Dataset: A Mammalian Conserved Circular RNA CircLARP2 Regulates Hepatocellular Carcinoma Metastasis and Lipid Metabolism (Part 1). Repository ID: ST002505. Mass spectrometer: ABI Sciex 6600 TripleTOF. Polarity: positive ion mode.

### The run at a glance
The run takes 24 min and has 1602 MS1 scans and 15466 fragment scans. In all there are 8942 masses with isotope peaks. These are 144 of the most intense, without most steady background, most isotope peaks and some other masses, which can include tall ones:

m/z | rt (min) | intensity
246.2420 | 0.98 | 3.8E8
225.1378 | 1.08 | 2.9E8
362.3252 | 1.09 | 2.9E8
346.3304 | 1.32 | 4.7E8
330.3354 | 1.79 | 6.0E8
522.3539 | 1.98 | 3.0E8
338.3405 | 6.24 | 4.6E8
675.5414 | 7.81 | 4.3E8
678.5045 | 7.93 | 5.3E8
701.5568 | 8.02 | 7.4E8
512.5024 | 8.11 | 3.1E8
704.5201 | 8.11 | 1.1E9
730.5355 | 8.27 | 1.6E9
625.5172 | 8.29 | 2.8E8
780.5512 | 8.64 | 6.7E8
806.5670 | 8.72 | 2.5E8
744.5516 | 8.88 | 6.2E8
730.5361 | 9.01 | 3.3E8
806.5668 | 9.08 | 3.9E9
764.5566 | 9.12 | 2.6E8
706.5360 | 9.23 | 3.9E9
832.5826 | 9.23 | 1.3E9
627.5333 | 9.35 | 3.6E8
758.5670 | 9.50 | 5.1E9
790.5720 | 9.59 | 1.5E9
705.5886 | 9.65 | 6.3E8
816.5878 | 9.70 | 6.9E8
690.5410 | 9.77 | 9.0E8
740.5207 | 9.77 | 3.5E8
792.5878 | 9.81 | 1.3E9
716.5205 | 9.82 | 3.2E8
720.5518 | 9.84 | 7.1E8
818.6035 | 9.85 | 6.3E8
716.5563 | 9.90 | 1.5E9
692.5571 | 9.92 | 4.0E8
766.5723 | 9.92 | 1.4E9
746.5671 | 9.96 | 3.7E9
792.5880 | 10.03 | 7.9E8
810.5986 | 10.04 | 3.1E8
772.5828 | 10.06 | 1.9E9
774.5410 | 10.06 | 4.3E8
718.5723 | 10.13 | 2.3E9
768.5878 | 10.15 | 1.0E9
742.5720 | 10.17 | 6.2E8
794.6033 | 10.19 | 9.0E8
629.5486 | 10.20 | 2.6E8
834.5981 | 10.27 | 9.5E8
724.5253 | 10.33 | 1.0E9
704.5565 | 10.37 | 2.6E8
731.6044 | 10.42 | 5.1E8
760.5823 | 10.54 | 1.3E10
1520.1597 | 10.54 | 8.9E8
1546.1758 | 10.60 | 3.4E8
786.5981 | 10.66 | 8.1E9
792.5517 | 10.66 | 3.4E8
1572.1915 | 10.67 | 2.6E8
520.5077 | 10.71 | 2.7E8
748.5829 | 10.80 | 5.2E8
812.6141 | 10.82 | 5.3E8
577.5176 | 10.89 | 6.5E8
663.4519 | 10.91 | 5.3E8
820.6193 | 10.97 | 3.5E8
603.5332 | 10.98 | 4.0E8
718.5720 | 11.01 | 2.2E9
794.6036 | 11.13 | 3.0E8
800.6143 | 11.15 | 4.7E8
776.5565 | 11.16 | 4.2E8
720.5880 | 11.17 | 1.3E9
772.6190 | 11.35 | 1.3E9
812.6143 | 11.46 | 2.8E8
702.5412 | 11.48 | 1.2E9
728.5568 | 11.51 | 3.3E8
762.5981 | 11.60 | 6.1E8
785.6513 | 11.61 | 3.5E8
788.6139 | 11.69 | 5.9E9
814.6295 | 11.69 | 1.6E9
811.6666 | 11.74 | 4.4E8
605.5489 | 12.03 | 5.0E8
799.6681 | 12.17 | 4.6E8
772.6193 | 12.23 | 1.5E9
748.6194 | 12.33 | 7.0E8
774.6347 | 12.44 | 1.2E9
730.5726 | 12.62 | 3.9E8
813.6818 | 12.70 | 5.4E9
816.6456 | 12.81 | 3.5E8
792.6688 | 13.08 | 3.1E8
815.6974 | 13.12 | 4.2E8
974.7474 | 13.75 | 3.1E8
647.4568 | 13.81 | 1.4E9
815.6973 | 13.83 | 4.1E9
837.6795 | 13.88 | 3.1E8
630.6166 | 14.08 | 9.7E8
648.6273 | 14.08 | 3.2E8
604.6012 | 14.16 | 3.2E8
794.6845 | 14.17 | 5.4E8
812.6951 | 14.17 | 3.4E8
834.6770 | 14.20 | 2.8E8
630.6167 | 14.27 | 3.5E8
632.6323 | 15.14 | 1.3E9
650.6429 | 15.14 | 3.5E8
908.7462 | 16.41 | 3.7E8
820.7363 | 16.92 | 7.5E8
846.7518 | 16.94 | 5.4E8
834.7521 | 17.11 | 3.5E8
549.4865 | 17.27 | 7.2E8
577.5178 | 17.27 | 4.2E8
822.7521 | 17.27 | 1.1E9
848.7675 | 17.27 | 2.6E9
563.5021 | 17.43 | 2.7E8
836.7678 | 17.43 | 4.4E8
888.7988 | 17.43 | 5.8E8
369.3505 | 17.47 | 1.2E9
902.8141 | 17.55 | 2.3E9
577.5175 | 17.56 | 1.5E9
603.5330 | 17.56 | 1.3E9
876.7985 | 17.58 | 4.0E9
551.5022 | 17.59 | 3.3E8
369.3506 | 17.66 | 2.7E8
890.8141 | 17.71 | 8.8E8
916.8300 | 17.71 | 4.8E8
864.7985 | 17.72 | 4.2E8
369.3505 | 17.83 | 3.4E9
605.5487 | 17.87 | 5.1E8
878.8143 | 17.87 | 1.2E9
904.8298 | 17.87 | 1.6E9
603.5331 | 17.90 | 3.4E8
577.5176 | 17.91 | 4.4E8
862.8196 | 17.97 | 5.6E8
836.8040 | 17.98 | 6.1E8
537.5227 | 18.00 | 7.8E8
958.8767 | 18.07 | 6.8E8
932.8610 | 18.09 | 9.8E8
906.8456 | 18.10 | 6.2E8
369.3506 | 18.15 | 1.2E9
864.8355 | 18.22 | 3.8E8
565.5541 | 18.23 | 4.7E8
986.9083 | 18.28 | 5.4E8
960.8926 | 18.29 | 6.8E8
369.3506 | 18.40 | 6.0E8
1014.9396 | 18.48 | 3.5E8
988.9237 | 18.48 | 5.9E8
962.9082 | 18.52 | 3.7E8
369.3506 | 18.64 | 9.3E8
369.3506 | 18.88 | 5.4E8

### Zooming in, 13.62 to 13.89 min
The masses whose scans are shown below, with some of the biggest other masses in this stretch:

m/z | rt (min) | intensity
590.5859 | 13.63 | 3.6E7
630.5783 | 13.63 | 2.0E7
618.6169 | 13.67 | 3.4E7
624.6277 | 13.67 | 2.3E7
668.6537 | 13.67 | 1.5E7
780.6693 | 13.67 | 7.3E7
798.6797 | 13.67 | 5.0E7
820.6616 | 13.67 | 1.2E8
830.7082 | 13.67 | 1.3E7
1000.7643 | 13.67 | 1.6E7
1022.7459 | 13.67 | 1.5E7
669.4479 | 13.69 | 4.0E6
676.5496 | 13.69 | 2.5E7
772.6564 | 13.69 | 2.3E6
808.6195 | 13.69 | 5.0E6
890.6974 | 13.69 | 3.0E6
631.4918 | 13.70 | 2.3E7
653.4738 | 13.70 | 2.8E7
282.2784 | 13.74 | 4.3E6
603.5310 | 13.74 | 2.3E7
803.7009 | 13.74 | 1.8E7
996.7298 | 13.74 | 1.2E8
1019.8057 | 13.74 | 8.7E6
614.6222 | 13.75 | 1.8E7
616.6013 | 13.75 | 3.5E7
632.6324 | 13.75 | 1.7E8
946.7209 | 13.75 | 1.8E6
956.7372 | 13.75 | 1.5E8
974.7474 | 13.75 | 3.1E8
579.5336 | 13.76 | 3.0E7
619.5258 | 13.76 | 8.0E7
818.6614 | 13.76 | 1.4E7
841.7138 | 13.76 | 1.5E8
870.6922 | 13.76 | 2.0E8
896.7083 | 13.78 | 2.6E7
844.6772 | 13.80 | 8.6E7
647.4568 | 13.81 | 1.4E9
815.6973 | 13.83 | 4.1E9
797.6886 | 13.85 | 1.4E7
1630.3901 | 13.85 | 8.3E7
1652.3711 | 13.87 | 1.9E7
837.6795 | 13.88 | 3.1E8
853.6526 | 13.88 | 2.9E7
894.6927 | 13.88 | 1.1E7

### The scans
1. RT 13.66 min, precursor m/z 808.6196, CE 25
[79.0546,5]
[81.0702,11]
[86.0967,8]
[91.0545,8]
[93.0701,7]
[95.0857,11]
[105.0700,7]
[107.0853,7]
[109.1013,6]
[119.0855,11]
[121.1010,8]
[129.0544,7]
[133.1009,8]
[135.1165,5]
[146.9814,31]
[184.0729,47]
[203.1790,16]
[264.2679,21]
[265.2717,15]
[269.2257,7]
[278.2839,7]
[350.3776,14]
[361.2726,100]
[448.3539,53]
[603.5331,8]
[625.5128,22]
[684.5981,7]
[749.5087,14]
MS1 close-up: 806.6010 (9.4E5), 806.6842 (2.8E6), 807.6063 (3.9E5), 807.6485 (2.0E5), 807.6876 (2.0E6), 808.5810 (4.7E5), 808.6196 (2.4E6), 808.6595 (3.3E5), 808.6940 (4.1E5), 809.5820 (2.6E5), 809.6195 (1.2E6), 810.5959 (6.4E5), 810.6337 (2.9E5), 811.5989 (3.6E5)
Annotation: The ion is C47H87NO7P+.
Annotated peaks: m/z 79.0546 C6H7+; m/z 81.0702 C6H9+; m/z 86.0967 C5H12N+; m/z 91.0545 C7H7+; m/z 93.0701 C7H9+; m/z 95.0857 C7H11+; m/z 105.0700 C8H9+; m/z 107.0853 C8H11+; m/z 109.1013 C8H13+; m/z 119.0855 C9H11+; m/z 121.1010 C9H13+; m/z 129.0544 C6H9O3+; m/z 133.1009 C10H13+; m/z 135.1165 C10H15+; m/z 184.0729 C5H15NO4P+; m/z 203.1790 C15H23+; m/z 264.2679 C18H34N+; m/z 269.2257 C20H29+; m/z 278.2839 C19H36N+; m/z 350.3776 C24H48N+; m/z 448.3539 C24H51NO4P+; m/z 603.5331 C39H71O4+

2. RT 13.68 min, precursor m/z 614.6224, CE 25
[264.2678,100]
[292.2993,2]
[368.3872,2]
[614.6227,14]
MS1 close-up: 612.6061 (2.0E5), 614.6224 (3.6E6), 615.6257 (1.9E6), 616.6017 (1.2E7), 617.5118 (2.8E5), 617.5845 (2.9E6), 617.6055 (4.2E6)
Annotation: Probably Cer 42:1;O2, C42H83NO3, as [M+H-2H2O]+.
Annotated peaks: m/z 264.2678 C18H34N+; m/z 614.6227 precursor

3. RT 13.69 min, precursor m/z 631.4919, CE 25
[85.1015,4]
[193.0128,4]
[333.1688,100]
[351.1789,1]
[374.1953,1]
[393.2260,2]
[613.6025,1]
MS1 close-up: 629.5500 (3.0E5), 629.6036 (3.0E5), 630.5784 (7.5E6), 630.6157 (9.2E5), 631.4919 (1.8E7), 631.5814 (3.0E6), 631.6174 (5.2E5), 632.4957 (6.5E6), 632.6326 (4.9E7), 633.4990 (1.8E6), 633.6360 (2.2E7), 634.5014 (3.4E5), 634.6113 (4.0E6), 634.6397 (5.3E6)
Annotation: Tentatively tris-decyl benzene-1,2,4-tricarboxylate, CCCCCCCCCCOC(=O)c1ccc(C(=O)OCCCCCCCCCC)c(C(=O)OCCCCCCCCCC)c1 or a related isomer (C39H66O6, [M+H]+).
Possible structures for C39H66O6 [M+H]+ (probability): tris-decyl benzene-1,2,4-tricarboxylate, CCCCCCCCCCOC(=O)c1ccc(C(=O)OCCCCCCCCCC)c(C(=O)OCCCCCCCCCC)c1: 0.25; tris(8-methylnonyl) benzene-1,2,4-tricarboxylate, CC(C)CCCCCCCOC(=O)c1ccc(C(=O)OCCCCCCCC(C)C)c(C(=O)OCCCCCCCC(C)C)c1: 0.18; tris(8-methylnonyl) benzene-1,2,3-tricarboxylate, CC(C)CCCCCCCOC(=O)c1cccc(C(=O)OCCCCCCCC(C)C)c1C(=O)OCCCCCCCC(C)C: 0.05; tris-decyl benzene-1,2,3-tricarboxylate, CCCCCCCCCCOC(=O)c1cccc(C(=O)OCCCCCCCCCC)c1C(=O)OCCCCCCCCCC: 0.04; CC(C)CCC(COC(=O)c1ccc(C(=O)OCC(CCC(C)C)C(C)C)c(C(=O)OCC(CCC(C)C)C(C)C)c1)C(C)C: 0.03; other: 0.45
Annotated peaks: m/z 85.1015 C6H13+; m/z 333.1688 C19H25O5+

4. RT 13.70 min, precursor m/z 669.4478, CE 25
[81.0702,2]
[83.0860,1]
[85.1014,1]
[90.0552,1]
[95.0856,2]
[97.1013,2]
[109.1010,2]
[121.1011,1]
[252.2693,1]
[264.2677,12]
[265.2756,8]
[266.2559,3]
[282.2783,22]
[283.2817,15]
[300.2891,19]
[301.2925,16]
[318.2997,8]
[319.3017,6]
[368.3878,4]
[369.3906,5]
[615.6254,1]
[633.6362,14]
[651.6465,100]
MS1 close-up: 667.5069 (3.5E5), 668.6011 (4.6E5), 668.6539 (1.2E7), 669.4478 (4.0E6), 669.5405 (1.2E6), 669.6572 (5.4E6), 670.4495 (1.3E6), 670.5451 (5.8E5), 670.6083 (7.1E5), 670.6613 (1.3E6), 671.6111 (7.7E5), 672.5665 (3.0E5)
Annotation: Appears at about the same time as scan 3, and the two masses fit one molecule, C39H66O6, as [M+H]+ there and [M+K]+ here. That would make the ion C39H66KO6+.

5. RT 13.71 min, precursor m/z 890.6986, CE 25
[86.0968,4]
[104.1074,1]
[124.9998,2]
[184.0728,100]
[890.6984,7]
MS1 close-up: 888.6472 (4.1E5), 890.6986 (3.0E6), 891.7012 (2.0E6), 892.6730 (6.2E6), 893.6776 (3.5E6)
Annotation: Ion formula probably C53H97NO7P+.
Annotated peaks: m/z 184.0728 C5H15NO4P+; m/z 890.6984 precursor

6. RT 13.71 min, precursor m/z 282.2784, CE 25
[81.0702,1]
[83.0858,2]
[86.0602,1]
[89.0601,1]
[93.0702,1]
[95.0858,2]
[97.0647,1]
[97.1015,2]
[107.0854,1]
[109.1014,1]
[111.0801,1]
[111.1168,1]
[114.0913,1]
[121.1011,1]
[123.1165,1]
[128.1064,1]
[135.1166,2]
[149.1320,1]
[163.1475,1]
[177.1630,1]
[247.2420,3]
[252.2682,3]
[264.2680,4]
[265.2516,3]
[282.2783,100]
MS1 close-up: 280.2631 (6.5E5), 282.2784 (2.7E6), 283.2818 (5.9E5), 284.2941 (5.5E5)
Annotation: The ion is C18H36NO+. Possibly formed in the source.
Annotated peaks: m/z 81.0702 C6H9+; m/z 83.0858 C6H11+; m/z 86.0602 C4H8NO+; m/z 93.0702 C7H9+; m/z 95.0858 C7H11+; m/z 97.0647 C6H9O+; m/z 97.1015 C7H13+; m/z 107.0854 C8H11+; m/z 109.1014 C8H13+; m/z 111.0801 C7H11O+; m/z 111.1168 C8H15+; m/z 114.0913 C6H12NO+; m/z 121.1011 C9H13+; m/z 123.1165 C9H15+; m/z 128.1064 C7H14NO+; m/z 135.1166 C10H15+; m/z 149.1320 C11H17+; m/z 247.2420 C18H31+; m/z 252.2682 C17H34N+; m/z 264.2680 C18H34N+; m/z 282.2783 precursor

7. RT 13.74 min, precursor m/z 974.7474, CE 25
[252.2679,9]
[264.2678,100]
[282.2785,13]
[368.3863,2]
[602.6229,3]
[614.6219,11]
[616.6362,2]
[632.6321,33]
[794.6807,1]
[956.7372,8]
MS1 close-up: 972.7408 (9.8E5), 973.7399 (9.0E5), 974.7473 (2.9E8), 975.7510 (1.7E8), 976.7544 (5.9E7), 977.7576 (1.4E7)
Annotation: Tentatively the lipid Hex2Cer 42:1;O2 (C54H103NO13, [M+H]+).
Annotated peaks: m/z 252.2679 C17H34N+; m/z 264.2678 C18H34N+; m/z 282.2785 C18H36NO+; m/z 614.6219 C42H80NO+; m/z 956.7372 C54H102NO12+

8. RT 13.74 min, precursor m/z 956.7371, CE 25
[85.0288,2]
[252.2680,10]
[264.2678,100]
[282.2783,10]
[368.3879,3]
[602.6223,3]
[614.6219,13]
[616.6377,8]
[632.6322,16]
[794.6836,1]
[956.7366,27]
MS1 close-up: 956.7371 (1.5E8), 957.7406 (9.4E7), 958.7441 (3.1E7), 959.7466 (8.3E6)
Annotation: Appears at about the same time as scan 7, and the two masses fit one molecule, C54H103NO13, as [M+H]+ there and [M+H-H2O]+ here. Tentatively the lipid Hex2Cer 42:1;O2 (C54H103NO13, [M+H-H2O]+).
Annotated peaks: m/z 252.2680 C17H34N+; m/z 264.2678 C18H34N+; m/z 282.2783 C18H36NO+; m/z 614.6219 C42H80NO+; m/z 616.6377 C42H82NO+; m/z 632.6322 C42H82NO2+; m/z 956.7366 precursor

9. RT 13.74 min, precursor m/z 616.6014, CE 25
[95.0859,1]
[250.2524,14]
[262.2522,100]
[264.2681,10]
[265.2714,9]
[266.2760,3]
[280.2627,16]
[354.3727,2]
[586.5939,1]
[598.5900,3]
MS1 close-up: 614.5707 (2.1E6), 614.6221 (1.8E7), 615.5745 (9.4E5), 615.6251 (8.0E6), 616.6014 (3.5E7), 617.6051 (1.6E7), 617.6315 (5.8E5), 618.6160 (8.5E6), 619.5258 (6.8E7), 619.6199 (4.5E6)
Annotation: Tentatively the lipid Cer 41:2;O2 (C41H79NO3, [M+H-H2O]+).
Annotated peaks: m/z 250.2524 C17H32N+; m/z 262.2522 C18H32N+; m/z 264.2681 C18H34N+; m/z 280.2627 C18H34NO+

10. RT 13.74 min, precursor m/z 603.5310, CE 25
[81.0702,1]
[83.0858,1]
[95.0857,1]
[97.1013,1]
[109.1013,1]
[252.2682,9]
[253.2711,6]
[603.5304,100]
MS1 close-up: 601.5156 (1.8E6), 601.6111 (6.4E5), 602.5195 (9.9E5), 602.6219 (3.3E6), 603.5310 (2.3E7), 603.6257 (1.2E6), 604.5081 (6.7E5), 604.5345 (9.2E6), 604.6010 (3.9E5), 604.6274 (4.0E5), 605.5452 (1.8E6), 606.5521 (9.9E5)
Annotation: Small ions: 109.1013 C8H13+, 97.1013 C7H13+, 95.0857 C7H11+, 83.0858 C6H11+, 81.0702 C6H9+.

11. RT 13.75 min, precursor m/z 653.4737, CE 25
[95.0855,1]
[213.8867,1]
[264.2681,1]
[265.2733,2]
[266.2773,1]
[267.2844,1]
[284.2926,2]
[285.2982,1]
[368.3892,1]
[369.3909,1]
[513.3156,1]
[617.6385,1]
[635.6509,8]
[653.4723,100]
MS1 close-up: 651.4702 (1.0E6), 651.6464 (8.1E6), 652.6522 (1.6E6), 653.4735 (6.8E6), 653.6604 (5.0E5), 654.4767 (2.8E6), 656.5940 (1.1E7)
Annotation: Comes out with scan 3, and the two masses fit one molecule, C39H66O6, as [M+H]+ there and [M+Na]+ here. So this ion is probably C39H66NaO6+.

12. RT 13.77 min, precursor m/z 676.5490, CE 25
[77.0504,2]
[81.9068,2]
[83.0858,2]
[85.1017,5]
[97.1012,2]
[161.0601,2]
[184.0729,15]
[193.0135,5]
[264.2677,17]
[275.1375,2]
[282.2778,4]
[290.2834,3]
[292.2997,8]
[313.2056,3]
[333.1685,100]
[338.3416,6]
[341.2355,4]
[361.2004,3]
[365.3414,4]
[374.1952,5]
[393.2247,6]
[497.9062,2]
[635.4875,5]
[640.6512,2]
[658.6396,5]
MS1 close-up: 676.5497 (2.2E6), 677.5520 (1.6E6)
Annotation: Ion C41H74NO6+, likely [M+NH4]+ of C41H70O6; structure open.

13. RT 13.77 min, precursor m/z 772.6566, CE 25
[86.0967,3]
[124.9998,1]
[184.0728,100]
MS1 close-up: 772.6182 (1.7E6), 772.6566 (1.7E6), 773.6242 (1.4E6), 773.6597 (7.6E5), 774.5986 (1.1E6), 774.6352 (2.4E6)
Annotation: Ion formula probably C45H91NO6P+. Another ion of the same compound would help confirm this.
Annotated peaks: m/z 184.0728 C5H15NO4P+

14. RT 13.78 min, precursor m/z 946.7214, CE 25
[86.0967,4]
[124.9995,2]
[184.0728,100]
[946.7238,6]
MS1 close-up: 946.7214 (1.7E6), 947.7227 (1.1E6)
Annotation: Ion C56H101NO8P+, likely [M+H]+ of C56H100NO8P; structure open.
Annotated peaks: m/z 86.0967 C5H12N+; m/z 184.0728 C5H15NO4P+; m/z 946.7238 precursor

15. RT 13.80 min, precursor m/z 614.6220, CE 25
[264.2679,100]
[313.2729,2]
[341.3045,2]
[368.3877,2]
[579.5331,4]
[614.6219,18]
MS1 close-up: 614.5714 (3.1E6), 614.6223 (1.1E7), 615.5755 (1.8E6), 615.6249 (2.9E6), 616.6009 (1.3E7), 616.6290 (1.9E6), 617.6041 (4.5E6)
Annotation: Appears at about the same time as scan 7, whose fragments include this mass, so it may be a piece broken off in the ion source. Going by this scan only: Ion formula probably C42H80NO+.
Annotated peaks: m/z 264.2679 C18H34N+; m/z 614.6219 precursor

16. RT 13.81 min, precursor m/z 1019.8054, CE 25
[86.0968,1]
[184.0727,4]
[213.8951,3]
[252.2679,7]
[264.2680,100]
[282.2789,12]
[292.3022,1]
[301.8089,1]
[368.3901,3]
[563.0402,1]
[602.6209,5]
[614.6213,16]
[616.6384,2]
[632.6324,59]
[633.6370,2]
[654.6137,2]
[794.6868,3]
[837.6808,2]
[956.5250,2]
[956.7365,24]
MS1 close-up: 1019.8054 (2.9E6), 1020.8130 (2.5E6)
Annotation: Ion C56H111N2O13+, likely [M+NH4]+ of C56H107NO13; structure open.
Possible structures for C56H107NO13 [M+NH4]+ (probability): CCCCCCCCCCCCCC=CC(O)C(COC1OC(COC2OC(CO)C(O)C(O)C2O)C(O)C(O)C1O)NC(=O)CCCCCCCCCCCCCCCCCCCCCCCCC: 0.13; CCCCCCCCCCCCCC=CC(O)C(COC1OC(CO)C(O)C(OC2OC(CO)C(O)C(O)C2O)C1O)NC(=O)CCCCCCCCCCCCCCCCCCCCCCCCC: 0.11; CCCCCCCCCCCCCC=CC(O)C(COC1OC(CO)C(O)C(O)C1OC1OC(CO)C(O)C(O)C1O)NC(=O)CCCCCCCCCCCCCCCCCCCCCCCCC: 0.08; other: 0.68
Annotated peaks: m/z 252.2679 C17H34N+; m/z 264.2680 C18H34N+; m/z 282.2789 C18H36NO+; m/z 632.6324 C42H82NO2+

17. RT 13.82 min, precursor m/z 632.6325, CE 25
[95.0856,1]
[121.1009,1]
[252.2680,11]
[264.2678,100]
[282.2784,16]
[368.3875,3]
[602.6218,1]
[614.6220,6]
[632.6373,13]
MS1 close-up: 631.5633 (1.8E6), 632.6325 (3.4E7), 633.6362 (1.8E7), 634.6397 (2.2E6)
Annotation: Appears at about the same time as scan 2, and together they fit one molecule, C42H83NO3, as [M+H-2H2O]+ there and [M+H-H2O]+ here. The ion is then C42H82NO2+.
Annotated peaks: m/z 252.2680 C17H34N+; m/z 264.2678 C18H34N+; m/z 282.2784 C18H36NO+; m/z 614.6220 C42H80NO+; m/z 632.6373 precursor

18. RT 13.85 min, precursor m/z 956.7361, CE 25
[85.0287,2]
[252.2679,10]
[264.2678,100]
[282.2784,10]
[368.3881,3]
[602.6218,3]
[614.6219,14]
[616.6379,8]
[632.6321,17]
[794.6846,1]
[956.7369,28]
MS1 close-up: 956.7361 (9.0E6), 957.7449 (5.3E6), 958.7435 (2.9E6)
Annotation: Appears at about the same time as scan 7, and together they fit one molecule, C54H103NO13, as [M+H]+ there and [M+H-H2O]+ here. Tentatively the lipid Hex2Cer 42:1;O2 (C54H103NO13, [M+H-H2O]+).
Annotated peaks: m/z 252.2679 C17H34N+; m/z 264.2678 C18H34N+; m/z 282.2784 C18H36NO+; m/z 614.6219 C42H80NO+; m/z 616.6379 C42H82NO+; m/z 956.7369 precursor

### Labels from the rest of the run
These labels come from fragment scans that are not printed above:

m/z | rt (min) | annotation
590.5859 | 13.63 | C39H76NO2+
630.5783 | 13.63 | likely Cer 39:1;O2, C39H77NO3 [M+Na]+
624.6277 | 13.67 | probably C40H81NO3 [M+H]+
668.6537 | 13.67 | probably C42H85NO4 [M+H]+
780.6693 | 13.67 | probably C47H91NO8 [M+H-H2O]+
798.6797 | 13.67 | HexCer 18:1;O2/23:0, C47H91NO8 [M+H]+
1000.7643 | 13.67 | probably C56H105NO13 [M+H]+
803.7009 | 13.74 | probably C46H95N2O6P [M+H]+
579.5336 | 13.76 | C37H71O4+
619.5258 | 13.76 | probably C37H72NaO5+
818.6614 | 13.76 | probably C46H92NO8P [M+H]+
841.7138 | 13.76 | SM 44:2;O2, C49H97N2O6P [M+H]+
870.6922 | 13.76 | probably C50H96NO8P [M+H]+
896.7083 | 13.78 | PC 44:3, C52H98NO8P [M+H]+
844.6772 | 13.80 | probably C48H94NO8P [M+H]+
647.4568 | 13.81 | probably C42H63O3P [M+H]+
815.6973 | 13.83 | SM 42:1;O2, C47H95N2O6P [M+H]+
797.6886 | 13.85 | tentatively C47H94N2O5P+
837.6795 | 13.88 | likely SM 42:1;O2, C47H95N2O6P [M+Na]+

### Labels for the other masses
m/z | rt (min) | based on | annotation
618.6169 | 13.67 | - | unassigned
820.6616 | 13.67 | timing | probably [M+Na]+ of the molecule that gives 798.6797 (HexCer 18:1;O2/23:0)
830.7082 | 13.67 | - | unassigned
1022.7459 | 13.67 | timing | probably [M+Na]+ of the molecule that gives 1000.7643 (C56H105NO13)
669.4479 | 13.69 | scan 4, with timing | probably [M+K]+ of the molecule that gives 631.4918 (tentatively tris-decyl benzene-1,2,4-tricarboxylate or an isomer)
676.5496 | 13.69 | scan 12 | probably C41H70O6 [M+NH4]+
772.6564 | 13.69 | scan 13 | tentatively C45H91NO6P+
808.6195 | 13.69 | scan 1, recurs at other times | C47H87NO7P+ (perhaps background, or a peak's tail)
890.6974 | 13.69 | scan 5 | tentatively C53H97NO7P+
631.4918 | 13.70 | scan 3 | tentatively tris-decyl benzene-1,2,4-tricarboxylate or an isomer, C39H66O6 [M+H]+
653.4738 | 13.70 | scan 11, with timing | probably [M+Na]+ of the molecule that gives 631.4918 (tentatively tris-decyl benzene-1,2,4-tricarboxylate or an isomer)
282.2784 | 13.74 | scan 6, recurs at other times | C18H36NO+ (perhaps background, or a peak's tail)
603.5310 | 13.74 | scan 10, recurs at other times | unassigned (perhaps background, or a peak's tail)
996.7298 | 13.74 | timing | probably [M+Na]+ of the molecule that gives 974.7474 (tentatively Hex2Cer 42:1;O2)
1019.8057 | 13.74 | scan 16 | probably C56H107NO13 [M+NH4]+
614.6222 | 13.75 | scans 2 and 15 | likely Cer 42:1;O2, C42H83NO3 [M+H-2H2O]+
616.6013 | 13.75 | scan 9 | tentatively Cer 41:2;O2, C41H79NO3 [M+H-H2O]+
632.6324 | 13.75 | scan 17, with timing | probably [M+H-H2O]+ of the molecule that gives 614.6222 (likely Cer 42:1;O2)
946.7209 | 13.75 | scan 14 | probably C56H100NO8P [M+H]+
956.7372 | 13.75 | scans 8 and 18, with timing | probably [M+H-H2O]+ of the molecule that gives 974.7474 (tentatively Hex2Cer 42:1;O2)
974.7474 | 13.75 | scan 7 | tentatively Hex2Cer 42:1;O2, C54H103NO13 [M+H]+
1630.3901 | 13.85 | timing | probably [2M+H]+ of the molecule that gives 815.6973 (SM 42:1;O2)
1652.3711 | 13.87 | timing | probably [2M+Na]+ of the molecule that gives 815.6973 (SM 42:1;O2)
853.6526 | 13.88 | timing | probably [M+K]+ of the molecule that gives 837.6795 (likely SM 42:1;O2)
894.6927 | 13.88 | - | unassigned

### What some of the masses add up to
- At 13.67 min, 2 masses probably come from one molecule, HexCer 18:1;O2/23:0 (C47H91NO8): 798.6797 [M+H]+ and 820.6616 [M+Na]+.
- At 13.67 min, 2 masses probably come from one molecule, C56H105NO13: 1000.7643 [M+H]+ and 1022.7459 [M+Na]+.
- At 13.70 min, 3 masses probably come from one molecule, tentatively tris-decyl benzene-1,2,4-tricarboxylate or an isomer (C39H66O6): 631.4918 [M+H]+, 653.4738 [M+Na]+ and 669.4479 [M+K]+.
- At 13.75 min, 2 masses probably come from one molecule, likely Cer 42:1;O2 (C42H83NO3): 614.6222 [M+H-2H2O]+ and 632.6324 [M+H-H2O]+.
- At 13.75 min, 3 masses probably come from one molecule, tentatively Hex2Cer 42:1;O2 (C54H103NO13): 974.7474 [M+H]+, 996.7298 [M+Na]+ and 956.7372 [M+H-H2O]+.
- At 13.83 min, 3 masses probably come from one molecule, SM 42:1;O2 (C47H95N2O6P): 815.6973 [M+H]+, 1630.3901 [2M+H]+ and 1652.3711 [2M+Na]+.
- At 13.88 min, 2 masses probably come from one molecule, likely SM 42:1;O2 (C47H95N2O6P): 837.6795 [M+Na]+ and 853.6526 [M+K]+.